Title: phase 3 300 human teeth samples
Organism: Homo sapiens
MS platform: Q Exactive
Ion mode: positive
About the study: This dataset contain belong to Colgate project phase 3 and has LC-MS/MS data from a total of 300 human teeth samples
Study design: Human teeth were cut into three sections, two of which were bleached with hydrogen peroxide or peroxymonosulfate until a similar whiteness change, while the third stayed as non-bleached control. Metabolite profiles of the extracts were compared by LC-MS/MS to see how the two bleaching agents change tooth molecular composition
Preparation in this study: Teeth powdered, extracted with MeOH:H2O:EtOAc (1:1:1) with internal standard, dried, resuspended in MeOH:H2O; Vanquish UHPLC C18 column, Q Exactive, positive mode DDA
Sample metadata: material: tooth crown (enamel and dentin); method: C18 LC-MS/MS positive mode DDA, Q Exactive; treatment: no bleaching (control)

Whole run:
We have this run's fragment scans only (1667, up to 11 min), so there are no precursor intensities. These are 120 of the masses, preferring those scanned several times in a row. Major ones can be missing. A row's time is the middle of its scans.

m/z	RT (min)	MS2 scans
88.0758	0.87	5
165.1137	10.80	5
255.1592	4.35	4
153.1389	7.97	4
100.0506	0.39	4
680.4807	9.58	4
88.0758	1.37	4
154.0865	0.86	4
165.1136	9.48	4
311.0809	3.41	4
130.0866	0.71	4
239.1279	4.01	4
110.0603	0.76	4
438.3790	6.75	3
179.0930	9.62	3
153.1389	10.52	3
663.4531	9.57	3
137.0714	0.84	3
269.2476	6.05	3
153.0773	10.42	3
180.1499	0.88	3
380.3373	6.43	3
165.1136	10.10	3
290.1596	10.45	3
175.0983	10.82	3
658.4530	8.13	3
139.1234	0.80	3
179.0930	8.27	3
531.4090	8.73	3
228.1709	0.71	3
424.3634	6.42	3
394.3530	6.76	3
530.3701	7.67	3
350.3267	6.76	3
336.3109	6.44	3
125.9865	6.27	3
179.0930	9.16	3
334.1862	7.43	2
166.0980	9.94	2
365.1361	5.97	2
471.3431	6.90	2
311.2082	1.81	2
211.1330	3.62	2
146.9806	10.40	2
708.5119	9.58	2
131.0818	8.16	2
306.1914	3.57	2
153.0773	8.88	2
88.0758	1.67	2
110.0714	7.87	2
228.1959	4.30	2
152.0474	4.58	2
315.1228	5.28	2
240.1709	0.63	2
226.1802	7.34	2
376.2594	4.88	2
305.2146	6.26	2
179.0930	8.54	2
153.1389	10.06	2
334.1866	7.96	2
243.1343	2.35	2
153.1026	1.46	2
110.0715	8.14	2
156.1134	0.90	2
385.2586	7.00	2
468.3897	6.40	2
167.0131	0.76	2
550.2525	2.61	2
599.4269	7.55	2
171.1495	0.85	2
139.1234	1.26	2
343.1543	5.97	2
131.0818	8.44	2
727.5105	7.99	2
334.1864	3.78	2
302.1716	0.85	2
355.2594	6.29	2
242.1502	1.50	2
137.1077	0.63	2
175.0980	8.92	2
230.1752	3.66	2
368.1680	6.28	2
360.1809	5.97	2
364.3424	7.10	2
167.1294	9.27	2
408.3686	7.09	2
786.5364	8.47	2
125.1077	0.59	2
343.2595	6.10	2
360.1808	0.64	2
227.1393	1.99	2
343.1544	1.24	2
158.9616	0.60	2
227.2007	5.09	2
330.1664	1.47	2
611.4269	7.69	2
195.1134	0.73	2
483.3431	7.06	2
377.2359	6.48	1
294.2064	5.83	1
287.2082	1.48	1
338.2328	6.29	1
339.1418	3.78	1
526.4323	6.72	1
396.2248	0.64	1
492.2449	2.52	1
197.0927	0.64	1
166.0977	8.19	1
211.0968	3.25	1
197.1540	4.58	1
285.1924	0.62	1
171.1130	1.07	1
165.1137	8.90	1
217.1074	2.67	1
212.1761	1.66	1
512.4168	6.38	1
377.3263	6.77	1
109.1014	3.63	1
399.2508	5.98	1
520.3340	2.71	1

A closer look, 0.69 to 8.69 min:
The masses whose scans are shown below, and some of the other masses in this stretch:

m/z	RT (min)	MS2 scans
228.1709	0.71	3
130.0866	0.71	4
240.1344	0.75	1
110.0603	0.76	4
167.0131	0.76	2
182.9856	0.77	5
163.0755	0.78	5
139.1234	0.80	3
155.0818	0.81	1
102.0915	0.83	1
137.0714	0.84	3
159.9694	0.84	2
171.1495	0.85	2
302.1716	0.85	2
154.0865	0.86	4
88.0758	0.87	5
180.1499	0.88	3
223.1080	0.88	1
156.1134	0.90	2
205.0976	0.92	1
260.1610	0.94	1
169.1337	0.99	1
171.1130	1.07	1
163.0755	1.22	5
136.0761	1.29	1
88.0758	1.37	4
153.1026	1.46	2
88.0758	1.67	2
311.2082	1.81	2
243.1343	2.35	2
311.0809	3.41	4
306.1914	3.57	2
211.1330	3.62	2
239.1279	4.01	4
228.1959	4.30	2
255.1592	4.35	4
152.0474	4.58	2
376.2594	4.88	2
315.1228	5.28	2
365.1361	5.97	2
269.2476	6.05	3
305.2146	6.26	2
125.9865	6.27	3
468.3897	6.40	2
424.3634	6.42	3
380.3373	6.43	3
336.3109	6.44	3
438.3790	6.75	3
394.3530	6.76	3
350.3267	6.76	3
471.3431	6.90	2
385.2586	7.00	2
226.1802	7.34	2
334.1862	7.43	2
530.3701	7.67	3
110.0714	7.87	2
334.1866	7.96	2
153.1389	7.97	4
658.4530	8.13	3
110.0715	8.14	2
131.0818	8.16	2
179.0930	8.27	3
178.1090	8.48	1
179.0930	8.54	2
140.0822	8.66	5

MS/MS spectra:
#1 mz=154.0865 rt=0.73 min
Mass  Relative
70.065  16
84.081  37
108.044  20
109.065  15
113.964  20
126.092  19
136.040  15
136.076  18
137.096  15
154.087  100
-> The ion is C8H12NO2+.
Peaks: 70.065 = C4H8N+; 84.081 = C5H10N+; 108.044 = C6H6NO+; 109.065 = C7H9O+; 126.092 = C7H12NO+; 136.076 = C8H10NO+; 154.087 = precursor

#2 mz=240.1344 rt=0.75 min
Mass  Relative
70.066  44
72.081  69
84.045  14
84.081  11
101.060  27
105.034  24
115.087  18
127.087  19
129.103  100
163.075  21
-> C11H18N3O3+; most likely C11H17N3O3 as [M+H]+. No structure assigned.
Possible structures for C11H17N3O3 [M+H]+ (probability): O=C1CCC(C(=O)NCC(=O)N2CCCC2)N1 0.21; other 0.79
Peaks: 70.066 = C4H8N+; 72.081 = C4H10N+; 84.045 = C4H6NO+; 84.081 = C5H10N+; 101.060 = C5H9O2+; 105.034 = C7H5O+; 115.087 = C5H11N2O+; 127.087 = C6H11N2O+; 129.103 = C6H13N2O+; 163.075 = C10H11O2+

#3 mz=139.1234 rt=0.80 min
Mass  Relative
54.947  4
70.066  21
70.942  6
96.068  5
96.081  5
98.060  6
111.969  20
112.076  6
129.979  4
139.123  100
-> Best ion formula, uncertain: C8H15N2+.

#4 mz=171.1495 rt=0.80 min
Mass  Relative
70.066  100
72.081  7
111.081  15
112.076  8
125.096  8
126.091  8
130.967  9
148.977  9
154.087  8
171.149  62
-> C9H19N2O+; most likely C9H18N2O as [M+H]+. No structure assigned. Class: Carboxylic acids and derivatives.
Peaks: 70.066 = C4H8N+; 72.081 = C4H10N+; 111.081 = C7H11O+; 112.076 = C6H10NO+; 125.096 = C8H13O+; 126.091 = C7H12NO+; 171.149 = precursor

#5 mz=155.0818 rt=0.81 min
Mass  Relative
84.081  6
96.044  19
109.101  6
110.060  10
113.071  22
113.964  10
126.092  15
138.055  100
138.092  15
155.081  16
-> The ion is C7H11N2O2+. May be an in-source fragment.
Peaks: 84.081 = C5H10N+; 96.044 = C5H6NO+; 110.060 = C6H8NO+; 113.071 = C5H9N2O+; 138.055 = C7H8NO2+; 155.081 = precursor

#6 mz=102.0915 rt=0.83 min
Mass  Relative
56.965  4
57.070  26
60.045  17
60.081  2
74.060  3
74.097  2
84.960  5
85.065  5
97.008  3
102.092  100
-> The ion is C5H12NO+.
Peaks: 57.070 = C4H9+; 60.045 = C2H6NO+; 60.081 = C3H10N+; 74.060 = C3H8NO+; 74.097 = C4H12N+; 85.065 = C5H9O+; 102.092 = precursor

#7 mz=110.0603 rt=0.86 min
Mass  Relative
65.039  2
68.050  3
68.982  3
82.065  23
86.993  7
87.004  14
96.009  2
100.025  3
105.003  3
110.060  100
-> The ion is C6H8NO+. A better scan would help confirm this.

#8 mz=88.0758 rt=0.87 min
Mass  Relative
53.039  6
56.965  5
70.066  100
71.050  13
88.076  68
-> C4H10NO+; most likely C4H9NO as [M+H]+. No structure assigned.
Possible structures for C4H9NO [M+H]+ (probability): 3-iminobutan-2-ol, CC(=N)C(C)O 0.12; 4-iminobutan-2-ol, CC(O)CC=N 0.08; 4-iminobutan-1-ol, N=CCCCO 0.05; other 0.75
Peaks: 53.039 = C4H5+; 70.066 = C4H8N+; 71.050 = C4H7O+; 88.076 = precursor

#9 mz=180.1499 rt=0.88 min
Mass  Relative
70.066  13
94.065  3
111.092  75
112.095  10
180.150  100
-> The ion is C10H18N3+.
Peaks: 70.066 = C4H8N+; 94.065 = C6H8N+; 111.092 = C6H11N2+; 180.150 = precursor

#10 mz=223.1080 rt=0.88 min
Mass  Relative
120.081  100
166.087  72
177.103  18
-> Putatively Glycyl-L-phenylalanine (C11H14N2O3, [M+H]+): NCC(=O)NC(Cc1ccccc1)C(=O)O.
Peaks: 120.081 = C8H10N+ phenylalanine immonium; 166.087 = C9H12NO2+ (piece *NC(Cc1ccccc1)C(=O)O); 177.103 = C10H13N2O+

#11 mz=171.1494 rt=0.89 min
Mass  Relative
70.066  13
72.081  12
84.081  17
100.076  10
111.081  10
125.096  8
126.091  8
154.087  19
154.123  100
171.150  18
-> C9H19N2O+; most likely C9H18N2O as [M+H]+. No structure assigned.
Peaks: 70.066 = C4H8N+; 72.081 = C4H10N+; 84.081 = C5H10N+; 100.076 = C5H10NO+; 111.081 = C7H11O+; 125.096 = C8H13O+; 126.091 = C7H12NO+; 154.123 = C9H16NO+; 171.150 = precursor

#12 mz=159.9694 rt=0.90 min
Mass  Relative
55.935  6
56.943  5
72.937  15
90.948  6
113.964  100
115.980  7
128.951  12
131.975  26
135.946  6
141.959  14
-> Likely inorganic or metal-containing ion.

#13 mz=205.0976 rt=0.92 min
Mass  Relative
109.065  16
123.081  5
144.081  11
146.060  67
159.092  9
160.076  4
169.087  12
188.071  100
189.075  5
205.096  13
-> [M+H]+, C11H12N2O2, NC(Cc1c[nH]c2ccccc12)C(=O)O, Tryptophan [level 2] Ambiguous: O=C(O)CNCc1c[nH]c2ccccc12 fits too. Class: Indoles and derivatives.
Peaks: 144.081 = C10H10N+; 146.060 = C9H8NO+; 159.092 = C10H11N2+; 160.076 = C10H10NO+; 188.071 = C11H10NO2+; 205.096 = precursor

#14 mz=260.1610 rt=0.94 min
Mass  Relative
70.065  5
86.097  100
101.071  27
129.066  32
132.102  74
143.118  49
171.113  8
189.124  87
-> C11H22N3O4+; most likely C11H21N3O4 as [M+H]+. No structure assigned.
Possible structures for C11H21N3O4 [M+H]+ (probability): Ala-Gly-Leu, CC(C)CC(NC(=O)CNC(=O)C(C)N)C(=O)O 0.45; Ala-Gly-Ile, CCC(C)C(NC(=O)CNC(=O)C(C)N)C(=O)O 0.07; other 0.48
Peaks: 70.065 = C4H8N+; 86.097 = C5H12N+; 101.071 = C4H9N2O+; 129.066 = C5H9N2O2+; 132.102 = C6H14NO2+; 143.118 = C7H15N2O+; 171.113 = C8H15N2O2+; 189.124 = C8H17N2O3+

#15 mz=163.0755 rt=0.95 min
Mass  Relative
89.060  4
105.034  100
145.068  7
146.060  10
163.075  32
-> The ion is C10H11O2+. A better scan would help confirm this.
Peaks: 105.034 = C7H5O+; 163.075 = precursor

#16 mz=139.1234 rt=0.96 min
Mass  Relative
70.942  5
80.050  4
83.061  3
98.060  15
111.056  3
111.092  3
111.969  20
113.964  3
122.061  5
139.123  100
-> Best ion formula, uncertain: C8H15N2+. A better scan would help confirm this.

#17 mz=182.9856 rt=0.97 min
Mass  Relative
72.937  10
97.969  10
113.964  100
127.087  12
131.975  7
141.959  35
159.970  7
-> Likely inorganic or metal-containing ion.

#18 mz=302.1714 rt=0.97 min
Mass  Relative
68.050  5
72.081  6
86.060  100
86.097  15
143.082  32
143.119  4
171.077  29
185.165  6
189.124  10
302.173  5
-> C13H24N3O5+; most likely C13H23N3O5 as [M+H]+. No structure assigned. Class: Carboxylic acids and derivatives.
Possible structures for C13H23N3O5 [M+H]+ (probability): CC(C)CC(NC(=O)CNC(=O)C1CC(O)CN1)C(=O)O (in silico) 0.10; CCC(C)C(NC(=O)CNC(=O)C1CC(O)CN1)C(=O)O (in silico) 0.06; other 0.84
Peaks: 68.050 = C4H6N+; 72.081 = C4H10N+; 86.060 = C4H8NO+; 86.097 = C5H12N+; 143.082 = C6H11N2O2+; 143.119 = C7H15N2O+; 171.077 = C7H11N2O3+; 185.165 = C10H21N2O+; 189.124 = C8H17N2O3+; 302.173 = precursor

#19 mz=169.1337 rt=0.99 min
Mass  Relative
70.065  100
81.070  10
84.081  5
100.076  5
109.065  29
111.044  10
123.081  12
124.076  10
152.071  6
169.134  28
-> C9H17N2O+; most likely C9H16N2O as [M+H]+. No structure assigned.
Peaks: 70.065 = C4H8N+; 81.070 = C6H9+; 84.081 = C5H10N+; 100.076 = C5H10NO+; 109.065 = C7H9O+; 123.081 = C8H11O+; 124.076 = C7H10NO+; 169.134 = precursor

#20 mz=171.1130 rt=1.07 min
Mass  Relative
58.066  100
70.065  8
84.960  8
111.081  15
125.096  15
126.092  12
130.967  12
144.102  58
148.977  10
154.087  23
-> The ion is C8H15N2O2+.
Peaks: 58.066 = C3H8N+; 70.065 = C4H8N+; 111.081 = C7H11O+; 126.092 = C7H12NO+; 144.102 = C7H14NO2+; 154.087 = C8H12NO2+

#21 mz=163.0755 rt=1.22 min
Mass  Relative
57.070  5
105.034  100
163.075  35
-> The ion is C10H11O2+. May be an in-source fragment.
Peaks: 105.034 = C7H5O+; 163.075 = precursor

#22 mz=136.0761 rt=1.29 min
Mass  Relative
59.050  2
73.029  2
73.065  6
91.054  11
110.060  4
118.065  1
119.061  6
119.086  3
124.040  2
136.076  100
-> The ion is C8H10NO+.
Peaks: 59.050 = C3H7O+; 91.054 = C7H7+; 110.060 = C6H8NO+; 118.065 = C8H8N+; 136.076 = precursor

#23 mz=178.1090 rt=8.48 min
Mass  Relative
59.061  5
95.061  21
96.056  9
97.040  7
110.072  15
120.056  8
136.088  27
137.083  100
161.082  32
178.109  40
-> The ion is C8H12N5+.
Peaks: 59.061 = C2H7N2+; 95.061 = C5H7N2+; 96.056 = C4H6N3+; 110.072 = C5H8N3+; 120.056 = C6H6N3+; 136.088 = C7H10N3+; 137.083 = C6H9N4+; 161.082 = C8H9N4+; 178.109 = precursor

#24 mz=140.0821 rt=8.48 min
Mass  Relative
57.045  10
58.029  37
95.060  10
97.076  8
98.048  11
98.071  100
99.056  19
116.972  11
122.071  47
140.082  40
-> C6H10N3O+; most likely C6H9N3O as [M+H]+. No structure assigned.
Peaks: 57.045 = C2H5N2+; 58.029 = C2H4NO+; 95.060 = C5H7N2+; 97.076 = C5H9N2+; 98.071 = C4H8N3+; 99.056 = C4H7N2O+; 122.071 = C6H8N3+; 140.082 = precursor

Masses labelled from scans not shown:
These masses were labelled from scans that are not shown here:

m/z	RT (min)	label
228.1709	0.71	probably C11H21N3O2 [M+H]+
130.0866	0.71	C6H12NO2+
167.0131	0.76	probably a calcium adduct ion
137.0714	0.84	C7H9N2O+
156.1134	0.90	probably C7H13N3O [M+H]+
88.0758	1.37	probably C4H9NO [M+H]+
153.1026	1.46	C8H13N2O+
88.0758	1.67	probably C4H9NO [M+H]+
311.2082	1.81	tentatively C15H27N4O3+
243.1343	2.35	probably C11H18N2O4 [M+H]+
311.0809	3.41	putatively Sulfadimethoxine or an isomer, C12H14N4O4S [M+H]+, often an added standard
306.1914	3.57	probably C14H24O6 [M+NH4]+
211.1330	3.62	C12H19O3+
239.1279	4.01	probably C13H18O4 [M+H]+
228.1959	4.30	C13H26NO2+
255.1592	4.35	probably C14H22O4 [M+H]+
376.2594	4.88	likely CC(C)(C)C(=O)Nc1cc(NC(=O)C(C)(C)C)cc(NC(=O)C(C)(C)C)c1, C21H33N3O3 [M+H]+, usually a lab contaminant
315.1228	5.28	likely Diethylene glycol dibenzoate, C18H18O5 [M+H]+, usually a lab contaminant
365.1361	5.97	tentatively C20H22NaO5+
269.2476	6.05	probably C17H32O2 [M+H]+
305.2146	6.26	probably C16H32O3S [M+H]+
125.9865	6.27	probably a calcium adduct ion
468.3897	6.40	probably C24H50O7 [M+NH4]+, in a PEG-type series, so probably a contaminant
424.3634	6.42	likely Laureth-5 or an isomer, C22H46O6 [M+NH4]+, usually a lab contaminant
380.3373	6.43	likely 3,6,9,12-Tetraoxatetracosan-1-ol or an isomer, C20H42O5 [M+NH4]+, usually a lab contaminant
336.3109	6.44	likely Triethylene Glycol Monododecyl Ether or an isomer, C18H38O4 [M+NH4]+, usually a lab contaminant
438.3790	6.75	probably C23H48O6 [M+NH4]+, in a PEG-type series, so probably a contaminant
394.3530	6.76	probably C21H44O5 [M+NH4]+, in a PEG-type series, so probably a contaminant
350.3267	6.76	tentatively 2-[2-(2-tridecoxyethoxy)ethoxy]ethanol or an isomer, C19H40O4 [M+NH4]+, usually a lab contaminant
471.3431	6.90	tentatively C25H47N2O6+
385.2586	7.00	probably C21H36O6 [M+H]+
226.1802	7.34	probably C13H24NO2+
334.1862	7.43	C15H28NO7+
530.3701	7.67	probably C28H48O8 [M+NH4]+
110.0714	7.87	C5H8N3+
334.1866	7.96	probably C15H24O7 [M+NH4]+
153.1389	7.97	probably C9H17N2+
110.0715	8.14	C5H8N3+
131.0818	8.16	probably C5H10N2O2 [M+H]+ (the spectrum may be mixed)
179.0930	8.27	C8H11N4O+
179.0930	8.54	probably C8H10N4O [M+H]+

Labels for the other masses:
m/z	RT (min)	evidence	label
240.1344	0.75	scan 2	probably C11H17N3O3 [M+H]+
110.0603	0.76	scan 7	probably C6H8NO+
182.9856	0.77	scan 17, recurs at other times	probably an inorganic or metal-containing ion (perhaps background, or a peak's tail)
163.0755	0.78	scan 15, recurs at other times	probably C10H11O2+ (perhaps background, or a peak's tail)
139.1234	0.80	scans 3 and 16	tentatively C8H15N2+
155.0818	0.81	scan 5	C7H11N2O2+
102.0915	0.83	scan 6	C5H12NO+
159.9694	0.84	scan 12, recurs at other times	probably an inorganic or metal-containing ion (perhaps background, or a peak's tail)
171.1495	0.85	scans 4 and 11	probably C9H18N2O [M+H]+
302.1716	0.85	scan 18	probably C13H23N3O5 [M+H]+
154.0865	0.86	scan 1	C8H12NO2+
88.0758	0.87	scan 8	probably C4H9NO [M+H]+
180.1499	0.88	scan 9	C10H18N3+
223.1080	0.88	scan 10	putatively Glycyl-L-phenylalanine, C11H14N2O3 [M+H]+
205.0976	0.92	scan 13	putatively Tryptophan or an isomer, C11H12N2O2 [M+H]+
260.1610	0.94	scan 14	probably C11H21N3O4 [M+H]+
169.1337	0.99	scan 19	probably C9H16N2O [M+H]+
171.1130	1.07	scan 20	C8H15N2O2+
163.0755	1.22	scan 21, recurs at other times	C10H11O2+ (perhaps background, or a peak's tail)
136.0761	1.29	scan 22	C8H10NO+
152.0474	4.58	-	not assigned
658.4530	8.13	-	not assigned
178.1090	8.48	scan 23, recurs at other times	C8H12N5+ (perhaps background, or a peak's tail)
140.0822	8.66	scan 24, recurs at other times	probably C6H9N3O [M+H]+ (perhaps background, or a peak's tail)